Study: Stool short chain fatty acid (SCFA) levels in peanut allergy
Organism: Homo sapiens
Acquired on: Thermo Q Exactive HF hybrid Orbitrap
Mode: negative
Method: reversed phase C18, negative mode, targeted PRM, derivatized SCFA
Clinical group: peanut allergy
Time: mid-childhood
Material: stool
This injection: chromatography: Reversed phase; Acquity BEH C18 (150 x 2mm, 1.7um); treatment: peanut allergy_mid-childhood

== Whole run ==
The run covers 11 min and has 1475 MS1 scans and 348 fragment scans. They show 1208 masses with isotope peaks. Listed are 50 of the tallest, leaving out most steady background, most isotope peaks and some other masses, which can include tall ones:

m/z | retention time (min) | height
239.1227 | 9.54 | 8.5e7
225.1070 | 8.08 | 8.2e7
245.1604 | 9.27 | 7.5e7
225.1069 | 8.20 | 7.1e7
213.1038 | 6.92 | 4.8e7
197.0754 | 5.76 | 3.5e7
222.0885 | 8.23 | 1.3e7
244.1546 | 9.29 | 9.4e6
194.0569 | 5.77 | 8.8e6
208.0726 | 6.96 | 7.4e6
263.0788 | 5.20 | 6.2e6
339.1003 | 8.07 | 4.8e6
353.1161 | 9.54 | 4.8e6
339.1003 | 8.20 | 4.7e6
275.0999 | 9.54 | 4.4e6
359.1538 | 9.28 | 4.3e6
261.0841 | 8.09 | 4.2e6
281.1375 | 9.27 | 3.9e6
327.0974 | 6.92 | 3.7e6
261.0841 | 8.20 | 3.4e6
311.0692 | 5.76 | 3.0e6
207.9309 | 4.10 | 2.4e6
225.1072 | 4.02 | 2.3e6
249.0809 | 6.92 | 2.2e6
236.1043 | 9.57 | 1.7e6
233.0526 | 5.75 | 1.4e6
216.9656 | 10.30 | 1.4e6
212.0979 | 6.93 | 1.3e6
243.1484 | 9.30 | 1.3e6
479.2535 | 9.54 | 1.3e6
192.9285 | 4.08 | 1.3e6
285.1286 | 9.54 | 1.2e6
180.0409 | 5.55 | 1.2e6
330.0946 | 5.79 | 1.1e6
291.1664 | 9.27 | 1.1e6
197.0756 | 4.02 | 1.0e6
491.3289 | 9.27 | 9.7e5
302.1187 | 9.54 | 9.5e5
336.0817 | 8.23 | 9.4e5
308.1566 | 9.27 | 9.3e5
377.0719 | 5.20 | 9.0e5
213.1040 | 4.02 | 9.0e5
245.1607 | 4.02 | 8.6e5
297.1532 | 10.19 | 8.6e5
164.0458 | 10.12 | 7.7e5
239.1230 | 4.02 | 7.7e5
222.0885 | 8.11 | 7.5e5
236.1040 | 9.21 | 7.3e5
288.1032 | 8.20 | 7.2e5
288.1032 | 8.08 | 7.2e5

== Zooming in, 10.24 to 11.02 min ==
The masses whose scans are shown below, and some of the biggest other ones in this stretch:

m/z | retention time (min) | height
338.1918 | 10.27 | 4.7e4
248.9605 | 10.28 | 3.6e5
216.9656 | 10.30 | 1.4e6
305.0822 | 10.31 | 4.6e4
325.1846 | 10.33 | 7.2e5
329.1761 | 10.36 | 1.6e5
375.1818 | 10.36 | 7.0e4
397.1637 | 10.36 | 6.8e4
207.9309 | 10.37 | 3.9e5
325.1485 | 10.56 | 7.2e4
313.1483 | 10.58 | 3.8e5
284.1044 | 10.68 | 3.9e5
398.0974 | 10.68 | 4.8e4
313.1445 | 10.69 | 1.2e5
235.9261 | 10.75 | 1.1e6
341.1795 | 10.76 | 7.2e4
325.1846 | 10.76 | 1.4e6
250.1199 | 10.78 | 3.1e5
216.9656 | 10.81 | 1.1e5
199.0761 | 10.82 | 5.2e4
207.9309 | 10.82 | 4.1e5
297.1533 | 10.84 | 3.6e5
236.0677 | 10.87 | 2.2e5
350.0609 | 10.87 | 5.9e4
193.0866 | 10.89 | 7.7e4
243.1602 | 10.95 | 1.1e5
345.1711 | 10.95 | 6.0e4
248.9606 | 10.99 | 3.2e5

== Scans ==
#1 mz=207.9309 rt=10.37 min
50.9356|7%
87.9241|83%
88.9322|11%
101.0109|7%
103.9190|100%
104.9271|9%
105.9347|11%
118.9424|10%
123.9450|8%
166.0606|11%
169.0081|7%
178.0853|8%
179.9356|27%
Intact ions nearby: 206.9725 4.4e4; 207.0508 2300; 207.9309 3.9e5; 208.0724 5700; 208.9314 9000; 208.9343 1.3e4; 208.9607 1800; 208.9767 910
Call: Likely inorganic or metal-containing ion.

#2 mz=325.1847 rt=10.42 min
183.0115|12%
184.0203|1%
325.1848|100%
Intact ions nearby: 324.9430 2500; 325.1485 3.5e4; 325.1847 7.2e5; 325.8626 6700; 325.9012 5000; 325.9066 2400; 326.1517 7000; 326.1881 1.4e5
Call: C18H29O3S-; most likely C18H30O3S as [M-H]-. No structure assigned. Class: Benzene and substituted derivatives.
Peak formulas, by exact mass:
  325.1848 C18H29O3S- precursor
  183.0115 C8H7O3S-
Possible structures for C18H30O3S [M-H]- (probability):
  4-dodecan-3-ylbenzenesulfonic acid, CCCCCCCCCC(CC)c1ccc(S(=O)(=O)O)cc1 0.17
  4-dodecan-6-ylbenzenesulfonic acid, CCCCCCC(CCCCC)c1ccc(S(=O)(=O)O)cc1 0.12
  4-dodecan-2-ylbenzenesulfonic acid, CCCCCCCCCCC(C)c1ccc(S(=O)(=O)O)cc1 0.06
  Dodecylbenzenesulfonic acid, CCCCCCCCCCCCc1ccc(S(=O)(=O)O)cc1 0.05
  not listed 0.60

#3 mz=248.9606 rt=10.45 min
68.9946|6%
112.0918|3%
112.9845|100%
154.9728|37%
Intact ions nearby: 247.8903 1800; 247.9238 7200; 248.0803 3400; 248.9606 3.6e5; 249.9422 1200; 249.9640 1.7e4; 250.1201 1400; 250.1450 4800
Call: Likely inorganic or metal-containing ion.

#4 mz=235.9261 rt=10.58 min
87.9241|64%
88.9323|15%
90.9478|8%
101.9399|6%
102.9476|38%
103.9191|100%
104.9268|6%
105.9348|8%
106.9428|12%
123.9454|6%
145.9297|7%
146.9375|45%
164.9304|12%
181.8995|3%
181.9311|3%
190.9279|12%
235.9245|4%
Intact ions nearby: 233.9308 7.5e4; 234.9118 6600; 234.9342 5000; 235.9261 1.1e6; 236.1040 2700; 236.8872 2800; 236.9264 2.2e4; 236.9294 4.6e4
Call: Likely inorganic or metal-containing ion.

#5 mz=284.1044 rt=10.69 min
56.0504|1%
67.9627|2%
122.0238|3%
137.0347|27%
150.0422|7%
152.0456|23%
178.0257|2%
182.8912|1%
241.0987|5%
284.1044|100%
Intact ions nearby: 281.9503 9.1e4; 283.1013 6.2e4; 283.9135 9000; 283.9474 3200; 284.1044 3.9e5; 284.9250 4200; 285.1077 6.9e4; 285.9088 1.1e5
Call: [M-H]- of C15H15N3O3, probably N'-(4-nitrophenyl)-3-phenylpropanehydrazide, O=C(CCc1ccccc1)NNc1ccc([N+](=O)[O-])cc1. Class: Benzene and substituted derivatives.
Peak formulas, by exact mass:
  284.1044 C15H14N3O3- precursor
  178.0257 C7H4N3O3- (*C(=O)NNc1ccc([N+](=O)[O-])cc1)
  152.0456 C6H6N3O2- (*NNc1ccc([N+](=O)[O-])cc1)
  150.0422 C7H6N2O2-•
  122.0238 C6H4NO2- (*c1ccc([N+](=O)[O-])cc1)
  56.0504 C3H6N-
Possible structures for C15H15N3O3 [M-H]- (probability):
  N'-(4-nitrophenyl)-3-phenylpropanehydrazide, O=C(CCc1ccccc1)NNc1ccc([N+](=O)[O-])cc1 0.78
  not listed 0.22

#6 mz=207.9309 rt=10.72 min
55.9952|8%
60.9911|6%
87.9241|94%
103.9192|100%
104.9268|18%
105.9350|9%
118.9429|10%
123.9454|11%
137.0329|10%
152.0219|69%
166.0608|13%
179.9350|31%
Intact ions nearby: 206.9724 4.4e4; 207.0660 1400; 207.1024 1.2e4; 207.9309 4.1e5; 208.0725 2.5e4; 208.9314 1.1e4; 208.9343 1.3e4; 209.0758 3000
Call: Likely inorganic or metal-containing ion.

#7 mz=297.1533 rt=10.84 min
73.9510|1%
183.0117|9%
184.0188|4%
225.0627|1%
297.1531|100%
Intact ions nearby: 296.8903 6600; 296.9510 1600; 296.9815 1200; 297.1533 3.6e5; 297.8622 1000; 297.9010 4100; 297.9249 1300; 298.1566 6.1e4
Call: C16H25O3S-; most likely C16H26O3S as [M-H]-. No structure assigned. A better scan would help confirm this.
Peak formulas, by exact mass:
  297.1531 C16H25O3S- precursor
  184.0188 C8H8O3S-•
  183.0117 C8H7O3S-
Possible structures for C16H26O3S [M-H]- (probability):
  4-decan-3-ylbenzenesulfonic acid, CCCCCCCC(CC)c1ccc(S(=O)(=O)O)cc1 0.15
  4-decan-2-ylbenzenesulfonic acid, CCCCCCCCC(C)c1ccc(S(=O)(=O)O)cc1 0.05
  4-decylbenzenesulfonic acid, CCCCCCCCCCc1ccc(S(=O)(=O)O)cc1 0.04
  4-decan-5-ylbenzenesulfonic acid, CCCCCC(CCCC)c1ccc(S(=O)(=O)O)cc1 0.03
  C10-LAS, CCCCCCC(CCC)c1ccc(S(=O)(=O)O)cc1 0.03
  not listed 0.70

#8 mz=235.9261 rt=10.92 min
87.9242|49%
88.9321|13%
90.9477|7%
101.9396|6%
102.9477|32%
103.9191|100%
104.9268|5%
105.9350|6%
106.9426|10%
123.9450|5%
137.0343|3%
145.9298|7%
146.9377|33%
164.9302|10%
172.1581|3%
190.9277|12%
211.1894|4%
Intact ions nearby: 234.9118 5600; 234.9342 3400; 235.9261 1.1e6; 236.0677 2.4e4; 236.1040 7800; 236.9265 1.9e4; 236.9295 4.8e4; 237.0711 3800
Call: Likely inorganic or metal-containing ion.

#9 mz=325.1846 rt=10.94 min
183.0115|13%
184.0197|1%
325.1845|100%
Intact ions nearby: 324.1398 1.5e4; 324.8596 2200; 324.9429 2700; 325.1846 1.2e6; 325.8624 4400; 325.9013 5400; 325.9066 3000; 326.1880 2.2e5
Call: C18H29O3S-; most likely C18H30O3S as [M-H]-. No structure assigned. Class: Benzene and substituted derivatives.
Peak formulas, by exact mass:
  325.1845 C18H29O3S- precursor
  183.0115 C8H7O3S-
Possible structures for C18H30O3S [M-H]- (probability):
  4-dodecan-3-ylbenzenesulfonic acid, CCCCCCCCCC(CC)c1ccc(S(=O)(=O)O)cc1 0.17
  4-dodecan-6-ylbenzenesulfonic acid, CCCCCCC(CCCCC)c1ccc(S(=O)(=O)O)cc1 0.12
  4-dodecan-2-ylbenzenesulfonic acid, CCCCCCCCCCC(C)c1ccc(S(=O)(=O)O)cc1 0.06
  Dodecylbenzenesulfonic acid, CCCCCCCCCCCCc1ccc(S(=O)(=O)O)cc1 0.05
  not listed 0.60

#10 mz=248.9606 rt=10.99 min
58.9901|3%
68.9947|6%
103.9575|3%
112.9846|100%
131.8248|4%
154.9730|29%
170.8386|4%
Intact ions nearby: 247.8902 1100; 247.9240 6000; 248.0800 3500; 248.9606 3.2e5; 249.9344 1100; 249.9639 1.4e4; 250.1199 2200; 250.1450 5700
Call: Likely inorganic or metal-containing ion.

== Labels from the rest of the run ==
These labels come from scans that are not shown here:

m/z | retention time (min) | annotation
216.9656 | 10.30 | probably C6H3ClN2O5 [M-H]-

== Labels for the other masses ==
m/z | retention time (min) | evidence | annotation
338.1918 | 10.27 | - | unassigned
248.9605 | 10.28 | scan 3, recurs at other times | probably an inorganic or metal-containing ion (perhaps background, or a peak's tail)
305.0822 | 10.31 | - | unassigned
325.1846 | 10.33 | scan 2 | probably C18H30O3S [M-H]-
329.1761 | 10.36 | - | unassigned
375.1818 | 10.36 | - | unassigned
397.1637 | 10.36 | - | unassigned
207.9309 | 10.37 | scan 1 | probably an inorganic or metal-containing ion
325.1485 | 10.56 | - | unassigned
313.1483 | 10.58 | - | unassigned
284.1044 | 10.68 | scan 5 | likely N'-(4-nitrophenyl)-3-phenylpropanehydrazide, C15H15N3O3 [M-H]-
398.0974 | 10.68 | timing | probably [M+CF3COO]- of the molecule that gives 284.1044 (likely N'-(4-nitrophenyl)-3-phenylpropanehydrazide)
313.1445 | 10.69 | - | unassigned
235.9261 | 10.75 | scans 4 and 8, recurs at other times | probably an inorganic or metal-containing ion (perhaps background, or a peak's tail)
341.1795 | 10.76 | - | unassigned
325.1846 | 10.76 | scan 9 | probably C18H30O3S [M-H]-
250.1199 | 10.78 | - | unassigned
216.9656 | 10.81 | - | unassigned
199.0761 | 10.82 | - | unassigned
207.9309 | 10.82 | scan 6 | probably an inorganic or metal-containing ion
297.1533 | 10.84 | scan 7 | probably C16H26O3S [M-H]-
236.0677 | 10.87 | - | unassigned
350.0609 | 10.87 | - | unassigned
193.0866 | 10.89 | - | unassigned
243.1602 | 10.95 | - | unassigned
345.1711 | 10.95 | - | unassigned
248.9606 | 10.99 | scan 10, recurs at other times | probably an inorganic or metal-containing ion (perhaps background, or a peak's tail)

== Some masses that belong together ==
- At 10.68 min, 2 masses probably come from one molecule, likely N'-(4-nitrophenyl)-3-phenylpropanehydrazide (C15H15N3O3): 284.1044 [M-H]- and 398.0974 [M+CF3COO]-.